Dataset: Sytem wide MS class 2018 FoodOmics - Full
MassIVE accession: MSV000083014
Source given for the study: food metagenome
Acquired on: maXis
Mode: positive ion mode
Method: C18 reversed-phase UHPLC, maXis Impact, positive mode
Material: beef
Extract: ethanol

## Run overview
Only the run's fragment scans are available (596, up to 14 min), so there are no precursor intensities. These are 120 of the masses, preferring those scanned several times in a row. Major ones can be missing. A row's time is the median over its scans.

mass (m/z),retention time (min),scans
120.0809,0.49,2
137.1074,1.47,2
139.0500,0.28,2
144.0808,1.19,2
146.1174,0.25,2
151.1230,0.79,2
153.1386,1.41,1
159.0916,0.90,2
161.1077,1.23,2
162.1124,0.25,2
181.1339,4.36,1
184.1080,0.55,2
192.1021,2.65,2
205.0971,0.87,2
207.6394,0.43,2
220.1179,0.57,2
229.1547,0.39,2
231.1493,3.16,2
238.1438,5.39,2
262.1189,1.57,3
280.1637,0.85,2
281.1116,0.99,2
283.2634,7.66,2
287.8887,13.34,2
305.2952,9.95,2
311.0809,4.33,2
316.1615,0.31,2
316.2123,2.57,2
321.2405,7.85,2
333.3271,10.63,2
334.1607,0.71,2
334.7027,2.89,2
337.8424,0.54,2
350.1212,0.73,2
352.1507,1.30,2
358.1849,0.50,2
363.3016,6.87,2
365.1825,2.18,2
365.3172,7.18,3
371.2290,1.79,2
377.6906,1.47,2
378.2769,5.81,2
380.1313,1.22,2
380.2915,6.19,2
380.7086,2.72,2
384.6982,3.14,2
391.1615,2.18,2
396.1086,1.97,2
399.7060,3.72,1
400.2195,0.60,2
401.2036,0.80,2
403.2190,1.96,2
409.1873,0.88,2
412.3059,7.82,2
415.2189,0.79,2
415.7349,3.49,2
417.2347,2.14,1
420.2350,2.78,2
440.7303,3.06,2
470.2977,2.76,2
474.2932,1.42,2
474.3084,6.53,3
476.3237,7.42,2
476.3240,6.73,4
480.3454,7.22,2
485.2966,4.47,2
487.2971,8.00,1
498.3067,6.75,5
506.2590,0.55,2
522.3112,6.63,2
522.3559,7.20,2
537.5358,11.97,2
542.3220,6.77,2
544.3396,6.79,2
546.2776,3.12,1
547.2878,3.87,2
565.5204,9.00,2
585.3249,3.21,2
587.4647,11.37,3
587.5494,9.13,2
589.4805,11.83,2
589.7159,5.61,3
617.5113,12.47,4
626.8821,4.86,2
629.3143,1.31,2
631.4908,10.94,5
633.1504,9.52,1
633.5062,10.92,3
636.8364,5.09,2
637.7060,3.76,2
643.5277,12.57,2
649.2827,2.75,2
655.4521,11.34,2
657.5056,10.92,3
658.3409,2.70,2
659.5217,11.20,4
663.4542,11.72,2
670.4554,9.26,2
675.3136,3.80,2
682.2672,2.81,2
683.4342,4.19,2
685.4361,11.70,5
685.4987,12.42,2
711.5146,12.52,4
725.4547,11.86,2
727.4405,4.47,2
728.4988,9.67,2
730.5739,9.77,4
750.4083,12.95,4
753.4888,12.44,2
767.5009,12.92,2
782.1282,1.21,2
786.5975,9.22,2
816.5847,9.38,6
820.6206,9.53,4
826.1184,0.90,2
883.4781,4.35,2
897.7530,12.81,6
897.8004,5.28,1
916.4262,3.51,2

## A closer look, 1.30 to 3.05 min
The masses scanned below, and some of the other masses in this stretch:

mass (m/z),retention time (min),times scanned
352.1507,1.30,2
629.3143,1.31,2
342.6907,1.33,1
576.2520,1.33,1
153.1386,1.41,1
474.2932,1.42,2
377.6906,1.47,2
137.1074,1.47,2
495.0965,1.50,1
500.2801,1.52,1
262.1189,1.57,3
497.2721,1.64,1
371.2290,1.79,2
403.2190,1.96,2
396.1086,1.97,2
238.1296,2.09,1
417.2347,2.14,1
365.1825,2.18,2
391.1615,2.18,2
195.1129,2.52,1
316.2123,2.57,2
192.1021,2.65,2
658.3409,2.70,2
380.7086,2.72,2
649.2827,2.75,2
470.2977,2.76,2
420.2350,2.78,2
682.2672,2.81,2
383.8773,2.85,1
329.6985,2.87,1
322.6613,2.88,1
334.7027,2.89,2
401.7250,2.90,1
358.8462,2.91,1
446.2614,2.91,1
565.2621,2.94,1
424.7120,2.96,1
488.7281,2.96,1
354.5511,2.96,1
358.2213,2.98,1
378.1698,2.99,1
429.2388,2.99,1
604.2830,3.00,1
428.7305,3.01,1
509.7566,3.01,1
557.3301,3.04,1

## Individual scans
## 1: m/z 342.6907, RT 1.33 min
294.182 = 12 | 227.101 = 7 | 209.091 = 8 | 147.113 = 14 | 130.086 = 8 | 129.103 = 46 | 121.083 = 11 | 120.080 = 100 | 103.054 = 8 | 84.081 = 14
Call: By mass alone: 129.103 C6H13N2O+, 120.080 C8H10N+, 103.054 C8H7+, 84.081 C5H10N+. Possible markers: 120.080 (phenylalanine immonium).

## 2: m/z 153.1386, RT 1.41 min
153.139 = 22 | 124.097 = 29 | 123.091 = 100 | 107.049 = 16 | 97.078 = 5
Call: Tentative composition C9H17N2+. This spectrum alone may not be enough to confirm it.
Annotated peaks: m/z 123.091 C7H11N2+ (loss of C2H6); m/z 153.139 precursor

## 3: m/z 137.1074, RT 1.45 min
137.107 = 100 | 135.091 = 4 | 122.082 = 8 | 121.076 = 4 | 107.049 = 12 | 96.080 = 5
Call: Composition C8H13N2+; not identified further.

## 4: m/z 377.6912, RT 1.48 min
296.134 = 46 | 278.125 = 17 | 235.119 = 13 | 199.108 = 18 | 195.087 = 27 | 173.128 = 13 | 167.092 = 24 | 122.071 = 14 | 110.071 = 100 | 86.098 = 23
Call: By mass alone: 122.071 C6H8N3+, 110.071 C5H8N3+. Possible markers: 110.071 (histidine immonium).

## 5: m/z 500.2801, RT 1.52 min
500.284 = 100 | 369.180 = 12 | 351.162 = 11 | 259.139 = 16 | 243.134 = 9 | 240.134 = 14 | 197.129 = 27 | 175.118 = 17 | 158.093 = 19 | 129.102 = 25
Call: By mass alone: 129.102 C6H13N2O+.

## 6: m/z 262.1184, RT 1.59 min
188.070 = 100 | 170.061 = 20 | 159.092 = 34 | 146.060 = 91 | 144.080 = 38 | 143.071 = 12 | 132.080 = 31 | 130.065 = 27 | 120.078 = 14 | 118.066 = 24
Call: Likely Glycyl-tryptophan, NCC(=O)NC(Cc1c[nH]c2ccccc12)C(=O)O or a close isomer (C13H15N3O3, [M+H]+).
Annotated peaks: m/z 118.066 C8H8N+; m/z 130.065 C9H8N+; m/z 132.080 C9H10N+; m/z 143.071 C7H11O3+; m/z 144.080 C10H10N+; m/z 146.060 C9H8NO+; m/z 159.092 C10H11N2+; m/z 170.061 C11H8NO+ (loss of C2H8N2O2); m/z 188.070 C11H10NO2+ (loss of C2H6N2O)

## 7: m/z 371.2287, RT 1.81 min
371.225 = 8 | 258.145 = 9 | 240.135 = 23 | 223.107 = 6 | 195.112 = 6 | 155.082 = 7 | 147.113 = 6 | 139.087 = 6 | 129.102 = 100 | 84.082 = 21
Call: Composition C17H31N4O5+; not identified further.
Structure candidates, most likely first: Glu-Lys-Leu, CC(C)CC(NC(=O)C(CCCCN)NC(=O)C(N)CCC(=O)O)C(=O)O as [M+H-H2O]+ (0.06); CC(C)CC(NC(=O)C(CCCCN)NC(=O)C1CCC(=O)N1)C(=O)O as [M+H]+ (in silico) (0.04); Glu-Lys-Ile, CCC(C)C(NC(=O)C(CCCCN)NC(=O)C(N)CCC(=O)O)C(=O)O as [M+H-H2O]+ (0.04); other (0.86)
Annotated peaks: m/z 129.102 C6H13N2O+; m/z 139.087 C7H11N2O+; m/z 147.113 C6H15N2O2+; m/z 155.082 C7H11N2O2+; m/z 240.135 C11H18N3O3+; m/z 258.145 C11H20N3O4+; m/z 371.225 precursor

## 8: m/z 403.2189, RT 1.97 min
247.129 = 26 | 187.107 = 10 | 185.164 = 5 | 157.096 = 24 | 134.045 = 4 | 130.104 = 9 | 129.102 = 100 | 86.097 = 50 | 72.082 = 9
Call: Ion C17H31N4O7+, likely [M+H]+ of C17H30N4O7; structure open.
Structure candidates for C17H30N4O7 [M+H]+, most likely first: CC(C)CC(NC(=O)C(NC(=O)CN)C(C)C)C(=O)NC(CC(=O)O)C(=O)O (in silico) (0.18); CCC(C)C(NC(=O)C(NC(=O)CN)C(C)C)C(=O)NC(CC(=O)O)C(=O)O (in silico) (0.03); other (0.79)
Annotated peaks: m/z 86.097 C5H12N+; m/z 129.102 C6H13N2O+; m/z 134.045 C4H8NO4+; m/z 185.164 C10H21N2O+; m/z 187.107 C8H15N2O3+; m/z 247.129 C10H19N2O5+

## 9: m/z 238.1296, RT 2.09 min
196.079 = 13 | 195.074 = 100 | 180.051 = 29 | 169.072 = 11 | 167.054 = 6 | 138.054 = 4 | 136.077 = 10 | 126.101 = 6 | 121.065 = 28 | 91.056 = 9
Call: No confident match or formula.

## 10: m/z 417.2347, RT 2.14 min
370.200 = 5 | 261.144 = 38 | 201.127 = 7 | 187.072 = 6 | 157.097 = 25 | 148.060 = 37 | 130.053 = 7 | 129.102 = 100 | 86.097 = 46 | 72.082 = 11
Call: Ion C18H33N4O7+, likely [M+H]+ of C18H32N4O7; structure open.
Structure candidates for C18H32N4O7 [M+H]+, most likely first: CC(C)CC(NC(=O)C(NC(=O)CN)C(C)C)C(=O)NC(CCC(=O)O)C(=O)O (in silico) (0.08); CCC(C)C(NC(=O)C(NC(=O)CN)C(C)C)C(=O)NC(CCC(=O)O)C(=O)O (in silico) (0.04); other (0.88)
Annotated peaks: m/z 86.097 C5H12N+; m/z 129.102 C6H13N2O+; m/z 148.060 C5H10NO4+; m/z 157.097 C7H13N2O2+; m/z 187.072 C7H11N2O4+; m/z 261.144 C11H21N2O5+

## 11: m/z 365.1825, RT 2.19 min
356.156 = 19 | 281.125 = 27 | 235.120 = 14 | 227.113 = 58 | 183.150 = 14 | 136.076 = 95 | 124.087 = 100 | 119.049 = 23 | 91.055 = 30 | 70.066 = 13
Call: By mass alone: 136.076 C8H10NO+, 124.087 C6H10N3+, 91.055 C7H7+. Possible markers: 136.076 (tyrosine immonium), 91.055 (benzyl or tropylium). Ranked ion formulas (unconfirmed): C17H25N4O5+ 0.12.

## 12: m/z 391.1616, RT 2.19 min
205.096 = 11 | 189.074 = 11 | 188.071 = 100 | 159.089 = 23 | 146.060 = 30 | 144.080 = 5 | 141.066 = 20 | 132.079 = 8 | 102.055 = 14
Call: Ion C18H23N4O6+, likely [M+H]+ of C18H22N4O6; structure open.
Annotated peaks: m/z 102.055 C4H8NO2+; m/z 141.066 C6H9N2O2+; m/z 146.060 C9H8NO+; m/z 188.071 C11H10NO2+

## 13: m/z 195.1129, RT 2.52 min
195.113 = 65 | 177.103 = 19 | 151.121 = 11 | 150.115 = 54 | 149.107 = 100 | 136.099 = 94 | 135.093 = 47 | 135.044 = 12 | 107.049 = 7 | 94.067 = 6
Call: Ion C10H15N2O2+, likely [M+H]+ of C10H14N2O2; structure open.
Annotated peaks: m/z 107.049 C7H7O+ (loss of C3H8N2O); m/z 135.044 C8H7O2+ (loss of C2H8N2); m/z 135.093 C8H11N2+ (loss of C2H4O2); m/z 136.099 C8H12N2+•; m/z 149.107 C9H13N2+ (loss of CH2O2); m/z 150.115 C9H14N2+•; m/z 177.103 C10H13N2O+ (loss of H2O); m/z 195.113 precursor

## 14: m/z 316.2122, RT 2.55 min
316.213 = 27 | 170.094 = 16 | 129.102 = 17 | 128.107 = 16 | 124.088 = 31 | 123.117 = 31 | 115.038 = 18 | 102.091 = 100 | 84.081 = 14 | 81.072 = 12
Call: Ion C16H30NO5+, likely [M+H]+ of C16H29NO5; structure open.
Structure candidates for C16H29NO5 [M+H]+, most likely first: COC(=O)CCC(=O)OCCN1C(C)(C)CC(O)CC1(C)C (0.11); CC1(C)CC(OC(=O)CCCC(=O)O)CC(C)(C)N1CCO (in silico) (0.03); COC(=O)CCC(=O)OC1CC(C)(C)N(CCO)C(C)(C)C1 (in silico) (0.03); other (0.83)
Annotated peaks: m/z 84.081 C5H10N+; m/z 102.091 C5H12NO+; m/z 115.038 C5H7O3+; m/z 123.117 C9H15+; m/z 128.107 C7H14NO+; m/z 316.213 precursor

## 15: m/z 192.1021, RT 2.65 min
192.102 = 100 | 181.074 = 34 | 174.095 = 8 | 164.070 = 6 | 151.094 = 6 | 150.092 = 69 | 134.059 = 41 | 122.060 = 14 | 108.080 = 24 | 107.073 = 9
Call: Composition C11H14NO2+; not identified further. This scan alone may not settle the call.
Annotated peaks: m/z 107.073 C7H9N+•; m/z 108.080 C7H10N+ (loss of C4H4O2); m/z 122.060 C7H8NO+ (loss of C4H6O); m/z 150.092 C9H12NO+ (loss of C2H2O); m/z 164.070 C9H10NO2+ (loss of C2H4); m/z 192.102 precursor

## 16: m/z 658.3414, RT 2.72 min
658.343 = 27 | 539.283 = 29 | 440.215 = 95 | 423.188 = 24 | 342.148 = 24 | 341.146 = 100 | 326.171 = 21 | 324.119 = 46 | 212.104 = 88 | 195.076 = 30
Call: Ion C28H48N7O11+, likely [M+H]+ of C28H47N7O11; structure open. Class: Carboxylic acids and derivatives.
Structure candidates for C28H47N7O11 [M+H]+, most likely first: CC(C)C(NC(=O)C(CCC(=O)O)NC(=O)C1CCCN1C(=O)C(N)CC(N)=O)C(=O)NC(C(=O)NC(C(=O)O)C(C)O)C(C)C (in silico) (0.19); other (0.81)
Annotated peaks: m/z 212.104 C9H14N3O3+; m/z 326.171 C15H24N3O5+; m/z 539.283 C24H39N6O8+; m/z 658.343 precursor

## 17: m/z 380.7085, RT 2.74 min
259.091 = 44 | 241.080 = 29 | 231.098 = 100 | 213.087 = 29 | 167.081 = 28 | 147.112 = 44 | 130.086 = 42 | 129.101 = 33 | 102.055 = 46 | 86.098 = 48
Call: By mass alone: 130.086 C6H12NO2+, 102.055 C4H8NO2+.

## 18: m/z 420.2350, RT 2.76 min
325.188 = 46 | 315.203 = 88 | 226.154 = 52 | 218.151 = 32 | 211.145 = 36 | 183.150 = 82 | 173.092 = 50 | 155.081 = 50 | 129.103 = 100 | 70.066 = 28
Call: By mass alone: 173.092 C7H13N2O3+, 129.103 C6H13N2O+.

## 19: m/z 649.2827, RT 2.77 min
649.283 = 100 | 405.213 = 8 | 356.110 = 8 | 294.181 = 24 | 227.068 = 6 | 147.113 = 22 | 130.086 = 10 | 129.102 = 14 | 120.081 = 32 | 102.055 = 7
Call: Ion C29H41N6O11+, likely [M+H]+ of C29H40N6O11; structure open.
Structure candidates for C29H40N6O11 [M+H]+, most likely first: NCCCCC(NC(=O)C(Cc1ccccc1)NC(=O)C(CCC(=O)O)NC(=O)C(CC(=O)O)NC(=O)C1CCC(=O)N1)C(=O)O (in silico) (0.22); other (0.78)
Annotated peaks: m/z 102.055 C4H8NO2+; m/z 120.081 C8H10N+; m/z 129.102 C6H13N2O+; m/z 130.086 C6H12NO2+; m/z 147.113 C6H15N2O2+; m/z 294.181 C15H24N3O3+; m/z 356.110 C14H18N3O8+; m/z 649.283 precursor

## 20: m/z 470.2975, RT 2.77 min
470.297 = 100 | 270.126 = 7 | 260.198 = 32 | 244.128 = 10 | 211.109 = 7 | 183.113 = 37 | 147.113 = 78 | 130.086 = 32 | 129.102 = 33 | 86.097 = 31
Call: Tentative composition C22H40N5O6+.
Annotated peaks: m/z 86.097 C5H12N+; m/z 129.102 C6H13N2O+; m/z 130.086 C6H12NO2+; m/z 147.113 C6H15N2O2+; m/z 183.113 C9H15N2O2+; m/z 211.109 C10H15N2O3+; m/z 260.198 C12H26N3O3+; m/z 470.297 precursor

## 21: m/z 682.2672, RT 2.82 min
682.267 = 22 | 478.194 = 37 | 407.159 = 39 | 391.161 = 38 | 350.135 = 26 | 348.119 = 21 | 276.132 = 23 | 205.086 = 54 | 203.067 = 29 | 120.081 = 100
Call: Ion C28H40N7O13+, likely [M+H]+ of C28H39N7O13; structure open.
Structure candidates for C28H39N7O13 [M+H]+, most likely first: CC(NC(=O)C(CC(=O)O)NC(=O)C(C)NC(=O)CNC(=O)C(Cc1ccccc1)NC(=O)C(CC(=O)O)NC(=O)C(N)CO)C(=O)O (in silico) (0.15); other (0.85)
Annotated peaks: m/z 120.081 C8H10N+; m/z 205.086 C12H13O3+; m/z 348.119 C16H18N3O6+; m/z 682.267 precursor

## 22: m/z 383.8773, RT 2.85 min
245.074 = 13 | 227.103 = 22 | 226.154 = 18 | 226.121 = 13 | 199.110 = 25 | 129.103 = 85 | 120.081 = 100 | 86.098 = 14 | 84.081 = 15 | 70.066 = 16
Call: By mass alone: 129.103 C6H13N2O+, 120.081 C8H10N+, 84.081 C5H10N+. Possible markers: 120.081 (phenylalanine immonium).

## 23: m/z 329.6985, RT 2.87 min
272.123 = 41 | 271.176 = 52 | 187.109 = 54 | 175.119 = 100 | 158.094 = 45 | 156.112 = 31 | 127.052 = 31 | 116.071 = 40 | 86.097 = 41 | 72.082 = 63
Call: By mass alone: 116.071 C5H10NO2+, 86.097 C5H12N+. Possible markers: 86.097 (leucine or isoleucine immonium).

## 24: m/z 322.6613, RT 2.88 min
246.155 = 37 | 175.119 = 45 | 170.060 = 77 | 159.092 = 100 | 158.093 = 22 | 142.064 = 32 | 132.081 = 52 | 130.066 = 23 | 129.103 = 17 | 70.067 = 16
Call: Unassigned.

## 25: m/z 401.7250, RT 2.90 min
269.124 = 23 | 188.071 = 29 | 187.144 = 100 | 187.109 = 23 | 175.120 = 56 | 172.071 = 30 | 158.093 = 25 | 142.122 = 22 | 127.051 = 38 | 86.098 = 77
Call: No confident match or formula.

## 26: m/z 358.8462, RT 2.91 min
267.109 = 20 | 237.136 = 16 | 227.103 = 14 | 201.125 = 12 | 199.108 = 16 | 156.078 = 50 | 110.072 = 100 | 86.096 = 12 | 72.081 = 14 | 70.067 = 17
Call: By mass alone: 72.081 C4H10N+.

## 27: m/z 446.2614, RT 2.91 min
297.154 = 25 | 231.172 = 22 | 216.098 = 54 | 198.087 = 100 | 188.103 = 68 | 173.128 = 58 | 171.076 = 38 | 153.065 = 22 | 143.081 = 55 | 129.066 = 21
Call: Ion C19H36N5O7+, likely [M+H]+ of C19H35N5O7; structure open.
Structure candidates for C19H35N5O7 [M+H]+, most likely first: CC(C)CC(NC(=O)C(NC(=O)C(NC(=O)C(N)CC(N)=O)C(C)O)C(C)C)C(=O)O (in silico) (0.09); CCC(C)C(NC(=O)C(NC(=O)C(NC(=O)C(N)CC(N)=O)C(C)O)C(C)C)C(=O)O (in silico) (0.05); other (0.86)
Annotated peaks: m/z 129.066 C5H9N2O2+; m/z 143.081 C6H11N2O2+; m/z 153.065 C5H7N5O+•; m/z 171.076 C7H11N2O3+; m/z 173.128 C8H17N2O2+; m/z 188.103 C7H14N3O3+; m/z 198.087 C8H12N3O3+; m/z 216.098 C8H14N3O4+

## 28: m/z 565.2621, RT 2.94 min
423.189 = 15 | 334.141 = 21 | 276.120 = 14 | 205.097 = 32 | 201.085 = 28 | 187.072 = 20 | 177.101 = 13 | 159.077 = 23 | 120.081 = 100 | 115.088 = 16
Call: By mass alone: 159.077 C6H11N2O3+, 120.081 C8H10N+. Possible markers: 120.081 (phenylalanine immonium).

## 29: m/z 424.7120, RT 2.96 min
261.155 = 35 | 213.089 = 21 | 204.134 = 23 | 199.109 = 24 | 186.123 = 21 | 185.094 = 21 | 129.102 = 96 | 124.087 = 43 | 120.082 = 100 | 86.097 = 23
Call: By mass alone: 124.087 C6H10N3+, 120.082 C8H10N+, 86.097 C5H12N+. Possible markers: 120.082 (phenylalanine immonium), 86.097 (leucine or isoleucine immonium).

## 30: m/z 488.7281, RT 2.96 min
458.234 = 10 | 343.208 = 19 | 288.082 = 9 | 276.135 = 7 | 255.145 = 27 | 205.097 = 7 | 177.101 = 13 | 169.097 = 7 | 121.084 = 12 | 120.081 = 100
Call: By mass alone: 120.081 C8H10N+. Possible markers: 120.081 (phenylalanine immonium).

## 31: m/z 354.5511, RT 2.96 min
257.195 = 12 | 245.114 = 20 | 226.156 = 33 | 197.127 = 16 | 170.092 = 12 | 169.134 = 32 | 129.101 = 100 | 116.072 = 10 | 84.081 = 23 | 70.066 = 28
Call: By mass alone: 84.081 C5H10N+. Possible markers: 84.081 (lysine or pipecolate immonium).

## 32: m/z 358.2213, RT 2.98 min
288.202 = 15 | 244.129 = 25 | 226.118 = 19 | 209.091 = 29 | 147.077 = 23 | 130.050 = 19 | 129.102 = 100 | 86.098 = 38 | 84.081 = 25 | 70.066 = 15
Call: By mass alone: 147.077 C5H11N2O3+, 130.050 C5H8NO3+, 84.081 C5H10N+. Possible markers: 84.081 (lysine or pipecolate immonium).

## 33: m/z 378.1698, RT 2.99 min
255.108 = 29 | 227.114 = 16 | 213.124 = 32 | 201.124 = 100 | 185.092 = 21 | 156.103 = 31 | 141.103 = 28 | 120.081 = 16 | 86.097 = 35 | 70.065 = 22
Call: Ion C15H28N3O6S+, likely [M+H]+ of C15H27N3O6S; structure open. Class: Polypeptides.
Structure candidates for C15H27N3O6S [M+H]+, most likely first: Asp-Leu-Met, CSCCC(NC(=O)C(CC(C)C)NC(=O)C(N)CC(=O)O)C(=O)O (0.06); Asp-Ile-Met, CCC(C)C(NC(=O)C(N)CC(=O)O)C(=O)NC(CCSC)C(=O)O (0.06); other (0.88)
Annotated peaks: m/z 70.065 C4H8N+; m/z 86.097 C5H12N+; m/z 120.081 C8H10N+; m/z 141.103 C7H13N2O+; m/z 156.103 C8H14NO2+; m/z 185.092 C8H13N2O3+; m/z 201.124 C9H17N2O3+; m/z 213.124 C10H17N2O3+

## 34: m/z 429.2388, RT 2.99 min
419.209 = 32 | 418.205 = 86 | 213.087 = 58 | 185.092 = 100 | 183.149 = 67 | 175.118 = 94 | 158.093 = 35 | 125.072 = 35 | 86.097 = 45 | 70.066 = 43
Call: By mass alone: 125.072 C6H9N2O+, 86.097 C5H12N+. Possible markers: 86.097 (leucine or isoleucine immonium).

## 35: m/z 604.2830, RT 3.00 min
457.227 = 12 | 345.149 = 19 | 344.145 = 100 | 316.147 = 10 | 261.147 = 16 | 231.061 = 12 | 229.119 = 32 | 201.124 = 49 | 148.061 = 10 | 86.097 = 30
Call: Ion C25H42N5O12+, likely [M+H]+ of C25H41N5O12; structure open.
Structure candidates for C25H41N5O12 [M+H]+, most likely first: CCC(C)C(N)C(=O)NC(CC(=O)O)C(=O)NC(CC(=O)O)C(=O)NC(C(=O)NC(CCC(=O)O)C(=O)O)C(C)CC (in silico) (0.07); CCC(C)C(NC(=O)C(CC(=O)O)NC(=O)C(CC(=O)O)NC(=O)C(N)CC(C)C)C(=O)NC(CCC(=O)O)C(=O)O (in silico) (0.05); other (0.88)
Annotated peaks: m/z 86.097 C5H12N+; m/z 201.124 C9H17N2O3+; m/z 229.119 C10H17N2O4+; m/z 231.061 C8H11N2O6+; m/z 261.147 C14H19N3O2+•; m/z 316.147 C8H22N5O8+; m/z 344.145 C14H22N3O7+

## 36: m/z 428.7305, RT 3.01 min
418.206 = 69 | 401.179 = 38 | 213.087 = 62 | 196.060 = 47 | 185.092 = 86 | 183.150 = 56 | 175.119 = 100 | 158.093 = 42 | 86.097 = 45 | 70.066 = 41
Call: By mass alone: 158.093 C6H12N3O2+, 86.097 C5H12N+. Possible markers: 86.097 (leucine or isoleucine immonium).

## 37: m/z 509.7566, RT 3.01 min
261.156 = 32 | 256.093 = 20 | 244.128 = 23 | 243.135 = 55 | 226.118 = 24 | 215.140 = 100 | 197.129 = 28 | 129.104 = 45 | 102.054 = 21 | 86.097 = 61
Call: By mass alone: 86.097 C5H12N+. Possible markers: 86.097 (leucine or isoleucine immonium).

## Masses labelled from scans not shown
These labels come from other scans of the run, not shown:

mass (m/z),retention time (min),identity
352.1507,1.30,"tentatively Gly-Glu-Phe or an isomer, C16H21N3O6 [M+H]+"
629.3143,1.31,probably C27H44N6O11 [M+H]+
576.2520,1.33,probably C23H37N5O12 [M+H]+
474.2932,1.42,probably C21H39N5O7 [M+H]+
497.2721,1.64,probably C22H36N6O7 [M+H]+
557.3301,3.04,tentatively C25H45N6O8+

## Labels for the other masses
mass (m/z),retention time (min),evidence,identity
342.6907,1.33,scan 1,unlabelled
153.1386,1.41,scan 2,tentatively C9H17N2+
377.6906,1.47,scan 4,unlabelled
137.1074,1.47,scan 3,probably C8H13N2+
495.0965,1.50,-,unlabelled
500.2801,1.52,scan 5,unlabelled
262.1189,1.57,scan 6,"likely Glycyl-tryptophan or an isomer, C13H15N3O3 [M+H]+"
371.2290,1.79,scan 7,C17H31N4O5+
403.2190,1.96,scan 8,probably C17H30N4O7 [M+H]+
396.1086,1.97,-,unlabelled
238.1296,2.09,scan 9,unlabelled
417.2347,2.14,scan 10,probably C18H32N4O7 [M+H]+
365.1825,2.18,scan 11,unlabelled
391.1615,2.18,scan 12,probably C18H22N4O6 [M+H]+
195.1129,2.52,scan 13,probably C10H14N2O2 [M+H]+
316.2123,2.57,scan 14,probably C16H29NO5 [M+H]+
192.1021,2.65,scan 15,probably C11H14NO2+
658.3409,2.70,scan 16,probably C28H47N7O11 [M+H]+
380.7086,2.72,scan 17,unlabelled
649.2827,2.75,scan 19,probably C29H40N6O11 [M+H]+
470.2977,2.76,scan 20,tentatively C22H40N5O6+
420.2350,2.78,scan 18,unlabelled
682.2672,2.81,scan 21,probably C28H39N7O13 [M+H]+
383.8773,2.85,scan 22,unlabelled
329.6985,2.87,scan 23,unlabelled
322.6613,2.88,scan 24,unlabelled
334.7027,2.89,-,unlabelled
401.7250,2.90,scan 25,unlabelled
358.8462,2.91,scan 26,unlabelled
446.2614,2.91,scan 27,probably C19H35N5O7 [M+H]+
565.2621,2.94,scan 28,unlabelled
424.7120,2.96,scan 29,unlabelled
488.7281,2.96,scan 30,unlabelled
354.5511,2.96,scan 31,unlabelled
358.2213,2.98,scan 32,unlabelled
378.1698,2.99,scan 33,probably C15H27N3O6S [M+H]+
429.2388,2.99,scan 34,unlabelled
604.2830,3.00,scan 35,probably C25H41N5O12 [M+H]+
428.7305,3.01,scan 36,unlabelled
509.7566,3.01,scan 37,unlabelled